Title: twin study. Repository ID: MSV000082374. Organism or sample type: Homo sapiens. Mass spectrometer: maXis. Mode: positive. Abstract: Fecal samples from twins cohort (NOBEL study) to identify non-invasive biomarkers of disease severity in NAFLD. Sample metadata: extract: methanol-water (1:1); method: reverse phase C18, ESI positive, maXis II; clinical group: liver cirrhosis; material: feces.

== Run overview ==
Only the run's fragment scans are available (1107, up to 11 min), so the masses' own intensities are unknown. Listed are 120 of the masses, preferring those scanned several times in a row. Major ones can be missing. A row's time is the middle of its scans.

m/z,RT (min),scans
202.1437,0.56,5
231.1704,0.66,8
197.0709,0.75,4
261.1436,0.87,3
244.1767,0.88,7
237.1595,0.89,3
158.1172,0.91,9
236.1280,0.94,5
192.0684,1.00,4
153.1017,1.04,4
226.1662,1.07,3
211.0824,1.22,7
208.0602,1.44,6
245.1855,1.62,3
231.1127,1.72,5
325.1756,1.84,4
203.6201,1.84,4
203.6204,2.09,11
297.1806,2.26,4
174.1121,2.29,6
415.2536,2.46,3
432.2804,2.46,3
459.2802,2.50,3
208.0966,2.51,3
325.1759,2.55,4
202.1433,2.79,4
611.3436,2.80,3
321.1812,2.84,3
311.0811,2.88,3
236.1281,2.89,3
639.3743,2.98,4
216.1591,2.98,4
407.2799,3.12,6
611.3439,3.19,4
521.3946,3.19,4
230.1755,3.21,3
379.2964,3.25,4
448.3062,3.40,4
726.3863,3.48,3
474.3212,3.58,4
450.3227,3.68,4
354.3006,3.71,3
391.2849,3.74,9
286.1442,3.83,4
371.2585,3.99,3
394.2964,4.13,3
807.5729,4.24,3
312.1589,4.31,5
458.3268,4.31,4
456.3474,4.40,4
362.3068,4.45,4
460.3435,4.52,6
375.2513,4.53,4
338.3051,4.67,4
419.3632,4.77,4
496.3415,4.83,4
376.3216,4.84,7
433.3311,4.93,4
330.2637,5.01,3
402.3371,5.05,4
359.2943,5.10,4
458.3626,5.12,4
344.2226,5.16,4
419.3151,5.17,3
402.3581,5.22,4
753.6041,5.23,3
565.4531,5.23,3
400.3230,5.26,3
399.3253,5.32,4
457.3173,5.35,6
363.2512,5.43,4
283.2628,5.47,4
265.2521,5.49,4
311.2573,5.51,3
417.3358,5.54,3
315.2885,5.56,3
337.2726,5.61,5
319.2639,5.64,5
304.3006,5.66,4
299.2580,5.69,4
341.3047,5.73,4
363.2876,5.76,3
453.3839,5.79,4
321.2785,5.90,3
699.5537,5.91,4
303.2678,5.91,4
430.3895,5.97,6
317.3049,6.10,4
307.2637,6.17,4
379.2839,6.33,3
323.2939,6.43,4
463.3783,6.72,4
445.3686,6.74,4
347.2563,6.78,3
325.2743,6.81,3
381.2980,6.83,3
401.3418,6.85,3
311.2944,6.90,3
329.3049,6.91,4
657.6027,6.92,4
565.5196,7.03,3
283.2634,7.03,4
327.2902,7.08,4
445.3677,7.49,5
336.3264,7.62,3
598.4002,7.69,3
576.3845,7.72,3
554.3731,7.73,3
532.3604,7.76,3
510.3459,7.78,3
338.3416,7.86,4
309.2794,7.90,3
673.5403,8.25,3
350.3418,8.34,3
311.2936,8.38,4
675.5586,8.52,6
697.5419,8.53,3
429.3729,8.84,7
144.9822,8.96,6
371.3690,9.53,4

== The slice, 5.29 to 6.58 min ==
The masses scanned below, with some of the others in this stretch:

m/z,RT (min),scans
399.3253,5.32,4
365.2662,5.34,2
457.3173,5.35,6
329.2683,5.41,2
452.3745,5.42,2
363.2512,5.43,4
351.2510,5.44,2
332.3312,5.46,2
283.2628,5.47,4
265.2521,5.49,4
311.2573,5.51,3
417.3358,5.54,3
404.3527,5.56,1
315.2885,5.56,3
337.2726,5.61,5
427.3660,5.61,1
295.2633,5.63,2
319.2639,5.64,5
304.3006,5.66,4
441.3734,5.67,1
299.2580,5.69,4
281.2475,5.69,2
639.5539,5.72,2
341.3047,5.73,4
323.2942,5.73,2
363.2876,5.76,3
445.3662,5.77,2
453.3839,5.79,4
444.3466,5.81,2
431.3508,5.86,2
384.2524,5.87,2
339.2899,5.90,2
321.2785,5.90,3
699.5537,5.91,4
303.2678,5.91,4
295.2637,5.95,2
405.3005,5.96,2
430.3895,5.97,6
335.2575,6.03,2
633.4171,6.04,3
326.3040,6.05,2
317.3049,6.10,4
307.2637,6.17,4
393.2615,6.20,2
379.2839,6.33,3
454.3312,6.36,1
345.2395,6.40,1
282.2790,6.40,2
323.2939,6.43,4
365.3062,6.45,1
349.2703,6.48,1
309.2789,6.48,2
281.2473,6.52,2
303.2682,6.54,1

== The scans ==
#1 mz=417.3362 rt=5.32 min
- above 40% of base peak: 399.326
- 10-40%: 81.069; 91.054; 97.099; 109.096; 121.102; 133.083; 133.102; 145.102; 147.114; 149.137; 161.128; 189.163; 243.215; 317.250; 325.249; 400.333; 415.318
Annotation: Composition C27H45O3+; not identified further.
Annotated peaks: m/z 400.333 C27H44O2+• | m/z 399.326 C27H43O2+ loss of H2O | m/z 189.163 C14H21+ | m/z 91.054 C7H7+ | m/z 81.069 C6H9+

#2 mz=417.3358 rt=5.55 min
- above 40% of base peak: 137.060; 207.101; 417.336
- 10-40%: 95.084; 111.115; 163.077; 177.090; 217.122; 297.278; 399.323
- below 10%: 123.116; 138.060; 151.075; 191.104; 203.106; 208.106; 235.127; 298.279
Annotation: Composition C27H45O3+; not identified further.
Structure candidates for C27H46O4 [M+H-H2O]+, most likely first: [16]-Gingerol, CCCCCCCCCCCCCCCC(O)CC(=O)CCc1ccc(O)c(OC)c1 0.15 | other 0.85
Annotated peaks: m/z 417.336 C27H45O3+ precursor | m/z 399.323 C27H43O2+ loss of H2O | m/z 297.278 C19H37O2+ | m/z 217.122 C14H17O2+ | m/z 207.101 C12H15O3+ | m/z 203.106 C13H15O2+ | m/z 177.090 C11H13O2+ | m/z 151.075 C9H11O2+ | m/z 137.060 C8H9O2+ | m/z 123.116 C9H15+

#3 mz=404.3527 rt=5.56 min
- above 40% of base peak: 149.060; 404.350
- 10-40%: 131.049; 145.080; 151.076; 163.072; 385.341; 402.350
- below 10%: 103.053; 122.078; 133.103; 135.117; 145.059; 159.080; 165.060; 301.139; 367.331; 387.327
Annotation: C26H46NO2+; most likely C26H45NO2 as [M+H]+. No structure assigned.

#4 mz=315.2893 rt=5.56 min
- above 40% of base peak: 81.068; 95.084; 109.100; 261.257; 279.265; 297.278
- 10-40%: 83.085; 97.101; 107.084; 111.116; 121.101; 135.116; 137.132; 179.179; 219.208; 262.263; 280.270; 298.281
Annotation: C19H39O3+; most likely C19H38O3 as [M+H]+. No structure assigned.
Annotated peaks: m/z 297.278 C19H37O2+ loss of H2O | m/z 261.257 C19H33+ loss of 3 H2O | m/z 137.132 C10H17+ | m/z 135.116 C10H15+ | m/z 121.101 C9H13+ | m/z 111.116 C8H15+ | m/z 109.100 C8H13+ | m/z 107.084 C8H11+ | m/z 97.101 C7H13+ | m/z 95.084 C7H11+ | m/z 83.085 C6H11+

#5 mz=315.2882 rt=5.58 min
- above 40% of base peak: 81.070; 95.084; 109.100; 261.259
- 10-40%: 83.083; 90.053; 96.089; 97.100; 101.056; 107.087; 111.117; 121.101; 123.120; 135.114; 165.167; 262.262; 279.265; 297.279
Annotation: Best ion formula, uncertain: C19H39O3+. This scan alone may not settle the call.

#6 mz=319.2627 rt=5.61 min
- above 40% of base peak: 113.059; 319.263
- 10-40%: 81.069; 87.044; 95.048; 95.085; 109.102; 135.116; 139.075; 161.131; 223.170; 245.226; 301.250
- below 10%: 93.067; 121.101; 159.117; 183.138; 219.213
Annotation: Composition C21H35O2+; not identified further.
Annotated peaks: m/z 319.263 C21H35O2+ precursor | m/z 301.250 C21H33O+ loss of H2O | m/z 245.226 C18H29+ loss of C3H6O2 | m/z 161.131 C12H17+ | m/z 139.075 C8H11O2+ | m/z 135.116 C10H15+ | m/z 121.101 C9H13+ | m/z 113.059 C6H9O2+ | m/z 95.085 C7H11+ | m/z 95.048 C6H7O+ | m/z 87.044 C4H7O2+ | m/z 81.069 C6H9+

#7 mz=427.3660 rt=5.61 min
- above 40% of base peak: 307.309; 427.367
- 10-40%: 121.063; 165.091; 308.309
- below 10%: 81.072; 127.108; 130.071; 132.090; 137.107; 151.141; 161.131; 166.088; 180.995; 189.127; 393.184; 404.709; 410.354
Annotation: Fragments with one fitting formula: 165.091 C10H13O2+, 161.131 C12H17+, 137.107 C8H13N2+. No confident formula. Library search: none.

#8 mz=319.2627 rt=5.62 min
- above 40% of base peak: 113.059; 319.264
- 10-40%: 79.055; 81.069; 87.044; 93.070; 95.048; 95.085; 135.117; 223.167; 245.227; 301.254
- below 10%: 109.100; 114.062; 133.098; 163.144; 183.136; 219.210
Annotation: Composition C21H35O2+; not identified further.
Annotated peaks: m/z 319.264 C21H35O2+ precursor | m/z 223.167 C14H23O2+ loss of C7H12 | m/z 219.210 C16H27+ | m/z 135.117 C10H15+ | m/z 113.059 C6H9O2+ | m/z 109.100 C8H13+ | m/z 95.085 C7H11+ | m/z 93.070 C7H9+ | m/z 87.044 C4H7O2+ | m/z 81.069 C6H9+ | m/z 79.055 C6H7+

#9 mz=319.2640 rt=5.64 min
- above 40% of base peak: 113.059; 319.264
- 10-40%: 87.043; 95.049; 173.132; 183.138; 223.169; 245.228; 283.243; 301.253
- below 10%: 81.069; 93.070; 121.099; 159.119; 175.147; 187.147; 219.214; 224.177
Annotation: Composition C21H35O2+; not identified further.
Annotated peaks: m/z 319.264 C21H35O2+ precursor | m/z 223.169 C14H23O2+ loss of C7H12 | m/z 187.147 C14H19+ | m/z 183.138 C11H19O2+ | m/z 175.147 C13H19+ | m/z 173.132 C13H17+ | m/z 113.059 C6H9O2+ | m/z 95.049 C6H7O+ | m/z 93.070 C7H9+ | m/z 87.043 C4H7O2+ | m/z 81.069 C6H9+

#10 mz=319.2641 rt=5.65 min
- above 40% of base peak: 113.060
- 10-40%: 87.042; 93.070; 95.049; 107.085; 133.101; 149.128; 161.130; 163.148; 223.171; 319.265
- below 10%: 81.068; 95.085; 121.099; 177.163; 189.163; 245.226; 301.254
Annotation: Composition C21H35O2+; not identified further.
Annotated peaks: m/z 319.265 C21H35O2+ precursor | m/z 245.226 C18H29+ loss of C3H6O2 | m/z 189.163 C14H21+ | m/z 177.163 C13H21+ | m/z 163.148 C12H19+ | m/z 133.101 C10H13+ | m/z 113.060 C6H9O2+ | m/z 107.085 C8H11+ | m/z 95.085 C7H11+ | m/z 95.049 C6H7O+ | m/z 93.070 C7H9+

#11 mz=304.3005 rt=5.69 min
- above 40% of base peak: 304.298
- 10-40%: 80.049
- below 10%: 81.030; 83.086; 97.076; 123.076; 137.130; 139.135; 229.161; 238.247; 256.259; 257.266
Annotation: Composition C21H38N+; not identified further. Likely class: Pyridines and derivatives.
Annotated peaks: m/z 304.298 C21H38N+ precursor | m/z 83.086 C6H11+ | m/z 80.049 C5H6N+

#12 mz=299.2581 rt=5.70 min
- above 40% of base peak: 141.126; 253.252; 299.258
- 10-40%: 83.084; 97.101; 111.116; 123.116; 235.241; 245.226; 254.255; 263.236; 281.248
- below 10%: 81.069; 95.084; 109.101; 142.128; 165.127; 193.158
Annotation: Composition C18H35O3+; not identified further.
Annotated peaks: m/z 299.258 C18H35O3+ precursor | m/z 263.236 C18H31O+ loss of 2 H2O | m/z 253.252 C17H33O+ loss of CH2O2 | m/z 245.226 C18H29+ loss of 3 H2O | m/z 235.241 C17H31+ loss of CH2O2 + H2O | m/z 141.126 C9H17O+ | m/z 123.116 C9H15+ | m/z 111.116 C8H15+ | m/z 109.101 C8H13+ | m/z 97.101 C7H13+ | m/z 81.069 C6H9+

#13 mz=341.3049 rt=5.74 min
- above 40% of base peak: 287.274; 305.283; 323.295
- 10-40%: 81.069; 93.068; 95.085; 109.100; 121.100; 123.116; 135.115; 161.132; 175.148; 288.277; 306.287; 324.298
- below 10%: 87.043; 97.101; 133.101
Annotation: C21H41O3+; most likely C21H40O3 as [M+H]+. No structure assigned.
Structure candidates for C21H40O3 [M+H]+, most likely first: henicosa-12,15-diene-1,2,4-triol, CCCCCC=CCC=CCCCCCCCC(O)CC(O)CO 0.27 | henicosa-12,15-diene-1,2,3-triol, CCCCCC=CCC=CCCCCCCCCC(O)C(O)CO 0.05 | other 0.68
Annotated peaks: m/z 323.295 C21H39O2+ loss of H2O | m/z 305.283 C21H37O+ loss of 2 H2O | m/z 287.274 C21H35+ loss of 3 H2O | m/z 175.148 C13H19+ | m/z 161.132 C12H17+ | m/z 135.115 C10H15+ | m/z 133.101 C10H13+ | m/z 123.116 C9H15+ | m/z 121.100 C9H13+ | m/z 109.100 C8H13+ | m/z 97.101 C7H13+ | m/z 95.085 C7H11+ | m/z 93.068 C7H9+ | m/z 87.043 C4H7O2+ | m/z 81.069 C6H9+

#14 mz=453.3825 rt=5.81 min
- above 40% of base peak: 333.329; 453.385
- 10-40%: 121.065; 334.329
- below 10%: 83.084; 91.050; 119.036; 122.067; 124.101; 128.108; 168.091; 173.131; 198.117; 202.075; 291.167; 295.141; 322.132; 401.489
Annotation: Fragments with one fitting formula: 121.065 C8H9O+. No confident formula. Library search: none.

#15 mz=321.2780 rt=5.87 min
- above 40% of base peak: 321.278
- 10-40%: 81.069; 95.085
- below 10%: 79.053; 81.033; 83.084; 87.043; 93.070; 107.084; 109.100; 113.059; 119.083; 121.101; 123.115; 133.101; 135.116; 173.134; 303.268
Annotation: Composition C21H37O2+; not identified further.
Annotated peaks: m/z 321.278 C21H37O2+ precursor | m/z 303.268 C21H35O+ loss of H2O | m/z 135.116 C10H15+ | m/z 133.101 C10H13+ | m/z 123.115 C9H15+ | m/z 121.101 C9H13+ | m/z 113.059 C6H9O2+ | m/z 109.100 C8H13+ | m/z 107.084 C8H11+ | m/z 95.085 C7H11+ | m/z 93.070 C7H9+ | m/z 87.043 C4H7O2+ | m/z 81.069 C6H9+ | m/z 81.033 C5H5O+ | m/z 79.053 C6H7+

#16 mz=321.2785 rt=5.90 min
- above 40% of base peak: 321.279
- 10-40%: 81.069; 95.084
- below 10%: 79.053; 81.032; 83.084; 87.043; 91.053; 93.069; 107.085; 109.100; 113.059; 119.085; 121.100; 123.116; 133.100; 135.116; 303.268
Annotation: Composition C21H37O2+; not identified further.
Annotated peaks: m/z 321.279 C21H37O2+ precursor | m/z 303.268 C21H35O+ loss of H2O | m/z 135.116 C10H15+ | m/z 133.100 C10H13+ | m/z 123.116 C9H15+ | m/z 121.100 C9H13+ | m/z 119.085 C9H11+ | m/z 113.059 C6H9O2+ | m/z 109.100 C8H13+ | m/z 107.085 C8H11+ | m/z 95.084 C7H11+ | m/z 93.069 C7H9+ | m/z 91.053 C7H7+ | m/z 87.043 C4H7O2+ | m/z 83.084 C6H11+ | m/z 81.069 C6H9+ | m/z 81.032 C5H5O+ | m/z 79.053 C6H7+

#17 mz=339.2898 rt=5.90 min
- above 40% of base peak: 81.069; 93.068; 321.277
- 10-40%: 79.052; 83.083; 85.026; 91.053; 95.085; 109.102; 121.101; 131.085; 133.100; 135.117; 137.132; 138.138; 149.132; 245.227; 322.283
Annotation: Composition C21H39O3+; not identified further.
Annotated peaks: m/z 321.277 C21H37O2+ loss of H2O | m/z 149.132 C11H17+ | m/z 137.132 C10H17+ | m/z 135.117 C10H15+ | m/z 133.100 C10H13+ | m/z 131.085 C10H11+ | m/z 121.101 C9H13+ | m/z 95.085 C7H11+ | m/z 91.053 C7H7+ | m/z 81.069 C6H9+

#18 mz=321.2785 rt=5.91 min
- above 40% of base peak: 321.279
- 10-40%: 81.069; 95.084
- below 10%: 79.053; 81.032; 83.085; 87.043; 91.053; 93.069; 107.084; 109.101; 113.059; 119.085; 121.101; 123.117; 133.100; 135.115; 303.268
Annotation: Composition C21H37O2+; not identified further.
Annotated peaks: m/z 321.279 C21H37O2+ precursor | m/z 303.268 C21H35O+ loss of H2O | m/z 135.115 C10H15+ | m/z 133.100 C10H13+ | m/z 123.117 C9H15+ | m/z 121.101 C9H13+ | m/z 119.085 C9H11+ | m/z 113.059 C6H9O2+ | m/z 109.101 C8H13+ | m/z 107.084 C8H11+ | m/z 95.084 C7H11+ | m/z 93.069 C7H9+ | m/z 91.053 C7H7+ | m/z 87.043 C4H7O2+ | m/z 83.085 C6H11+ | m/z 81.069 C6H9+ | m/z 79.053 C6H7+

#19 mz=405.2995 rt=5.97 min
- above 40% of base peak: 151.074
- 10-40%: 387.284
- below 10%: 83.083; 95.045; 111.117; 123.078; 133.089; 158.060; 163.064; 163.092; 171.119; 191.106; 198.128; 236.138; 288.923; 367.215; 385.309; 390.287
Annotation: Composition C25H41O4+; not identified further.
Structure candidates for C25H40O4 [M+H]+, most likely first: 11'-Carboxy-gamma-chromanol, Cc1c(O)cc2c(c1C)OC(C)(CCCC(C)CCCC(C)CCC(=O)O)CC2 0.13 | other 0.87
Annotated peaks: m/z 151.074 C9H11O2+

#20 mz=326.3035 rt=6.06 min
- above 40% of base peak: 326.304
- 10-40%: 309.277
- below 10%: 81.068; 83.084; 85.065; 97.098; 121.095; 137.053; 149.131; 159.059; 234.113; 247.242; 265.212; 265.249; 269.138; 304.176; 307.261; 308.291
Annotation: Best ion formula, uncertain: C20H40NO2+.

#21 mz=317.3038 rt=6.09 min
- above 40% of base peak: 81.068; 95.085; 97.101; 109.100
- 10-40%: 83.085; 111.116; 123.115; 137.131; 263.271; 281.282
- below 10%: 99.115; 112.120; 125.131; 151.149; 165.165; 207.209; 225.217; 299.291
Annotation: C19H41O3+; most likely C19H40O3 as [M+H]+. No structure assigned.
Annotated peaks: m/z 281.282 C19H37O+ loss of 2 H2O | m/z 263.271 C19H35+ loss of 3 H2O | m/z 137.131 C10H17+ | m/z 111.116 C8H15+ | m/z 109.100 C8H13+ | m/z 97.101 C7H13+ | m/z 95.085 C7H11+ | m/z 83.085 C6H11+

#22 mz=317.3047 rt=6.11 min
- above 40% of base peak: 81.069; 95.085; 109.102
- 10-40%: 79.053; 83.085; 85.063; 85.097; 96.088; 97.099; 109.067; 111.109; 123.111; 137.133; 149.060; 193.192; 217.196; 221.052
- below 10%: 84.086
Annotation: Composition C19H41O3+; not identified further. This ion alone may not settle the call.
Annotated peaks: m/z 137.133 C10H17+ | m/z 109.102 C8H13+ | m/z 95.085 C7H11+ | m/z 85.063 C5H9O+ | m/z 83.085 C6H11+ | m/z 81.069 C6H9+ | m/z 79.053 C6H7+

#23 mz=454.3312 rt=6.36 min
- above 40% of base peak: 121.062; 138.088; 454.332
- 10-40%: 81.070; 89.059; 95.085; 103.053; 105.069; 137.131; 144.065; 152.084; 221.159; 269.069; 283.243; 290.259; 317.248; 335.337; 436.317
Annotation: Composition C29H44NO3+; not identified further.

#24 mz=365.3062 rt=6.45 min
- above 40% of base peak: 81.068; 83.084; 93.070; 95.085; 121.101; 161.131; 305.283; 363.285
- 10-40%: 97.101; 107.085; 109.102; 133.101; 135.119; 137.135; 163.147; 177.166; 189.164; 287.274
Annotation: Composition C23H41O3+; not identified further.
Annotated peaks: m/z 305.283 C21H37O+ loss of C2H4O2 | m/z 189.164 C14H21+ | m/z 163.147 C12H19+ | m/z 161.131 C12H17+ | m/z 133.101 C10H13+ | m/z 121.101 C9H13+ | m/z 107.085 C8H11+ | m/z 97.101 C7H13+ | m/z 95.085 C7H11+ | m/z 93.070 C7H9+

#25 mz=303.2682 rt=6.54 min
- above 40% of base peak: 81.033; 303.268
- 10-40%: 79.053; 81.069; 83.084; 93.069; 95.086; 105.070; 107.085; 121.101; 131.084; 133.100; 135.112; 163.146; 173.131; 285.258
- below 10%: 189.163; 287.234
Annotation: Composition C21H35O+; not identified further.
Structure candidates for C21H34O [M+H]+, most likely first: 2-[(8Z,11Z)-heptadeca-8,11-dienyl]furan, CCCCCC=CCC=CCCCCCCCc1ccco1 0.11 | other 0.89
Annotated peaks: m/z 303.268 C21H35O+ precursor | m/z 189.163 C14H21+ | m/z 173.131 C13H17+ | m/z 133.100 C10H13+ | m/z 121.101 C9H13+ | m/z 107.085 C8H11+ | m/z 105.070 C8H9+ | m/z 95.086 C7H11+ | m/z 93.069 C7H9+ | m/z 81.069 C6H9+ | m/z 81.033 C5H5O+ | m/z 79.053 C6H7+

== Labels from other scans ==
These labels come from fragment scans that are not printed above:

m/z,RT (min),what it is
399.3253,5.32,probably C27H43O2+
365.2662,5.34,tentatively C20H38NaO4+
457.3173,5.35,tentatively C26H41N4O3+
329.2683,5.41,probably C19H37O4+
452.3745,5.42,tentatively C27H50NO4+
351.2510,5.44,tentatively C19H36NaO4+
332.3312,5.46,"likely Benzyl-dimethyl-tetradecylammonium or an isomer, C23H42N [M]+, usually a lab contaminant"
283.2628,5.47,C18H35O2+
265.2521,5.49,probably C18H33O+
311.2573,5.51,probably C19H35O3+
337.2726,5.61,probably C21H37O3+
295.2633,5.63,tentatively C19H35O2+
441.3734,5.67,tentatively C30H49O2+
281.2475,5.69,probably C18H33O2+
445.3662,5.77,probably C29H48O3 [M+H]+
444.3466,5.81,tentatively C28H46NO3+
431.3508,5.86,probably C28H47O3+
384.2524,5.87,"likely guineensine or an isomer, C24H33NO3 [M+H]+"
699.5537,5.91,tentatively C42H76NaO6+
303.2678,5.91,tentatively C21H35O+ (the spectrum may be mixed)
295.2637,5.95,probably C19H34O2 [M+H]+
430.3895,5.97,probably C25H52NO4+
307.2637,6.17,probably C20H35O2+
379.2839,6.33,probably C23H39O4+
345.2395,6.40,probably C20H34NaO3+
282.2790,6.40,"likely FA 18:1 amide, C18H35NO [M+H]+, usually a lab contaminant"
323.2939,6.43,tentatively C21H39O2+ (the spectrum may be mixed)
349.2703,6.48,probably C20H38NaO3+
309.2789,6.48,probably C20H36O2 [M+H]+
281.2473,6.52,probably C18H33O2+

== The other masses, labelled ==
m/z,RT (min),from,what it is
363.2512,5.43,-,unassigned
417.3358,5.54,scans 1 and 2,C27H45O3+
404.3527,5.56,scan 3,probably C26H45NO2 [M+H]+
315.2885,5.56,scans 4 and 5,probably C19H38O3 [M+H]+
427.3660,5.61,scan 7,unassigned
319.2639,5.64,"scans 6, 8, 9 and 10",C21H35O2+
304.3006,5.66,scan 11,C21H38N+
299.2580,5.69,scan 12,C18H35O3+
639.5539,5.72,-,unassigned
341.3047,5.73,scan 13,probably C21H40O3 [M+H]+
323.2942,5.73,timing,probably [M+H-H2O]+ of the molecule that gives 341.3047 (C21H40O3)
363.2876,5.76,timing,probably [M+Na]+ of the molecule that gives 341.3047 (C21H40O3)
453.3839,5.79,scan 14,unassigned
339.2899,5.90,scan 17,C21H39O3+
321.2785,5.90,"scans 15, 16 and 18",C21H37O2+
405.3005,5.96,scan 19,C25H41O4+
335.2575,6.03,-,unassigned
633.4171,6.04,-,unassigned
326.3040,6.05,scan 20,tentatively C20H40NO2+
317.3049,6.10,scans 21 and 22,probably C19H40O3 [M+H]+
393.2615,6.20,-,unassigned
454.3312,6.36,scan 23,probably C29H44NO3+
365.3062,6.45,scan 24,C23H41O3+
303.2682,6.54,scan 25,C21H35O+

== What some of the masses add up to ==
- At 5.73 min, 3 masses probably come from one molecule, C21H40O3: 341.3047 [M+H]+, 363.2876 [M+Na]+ and 323.2942 [M+H-H2O]+.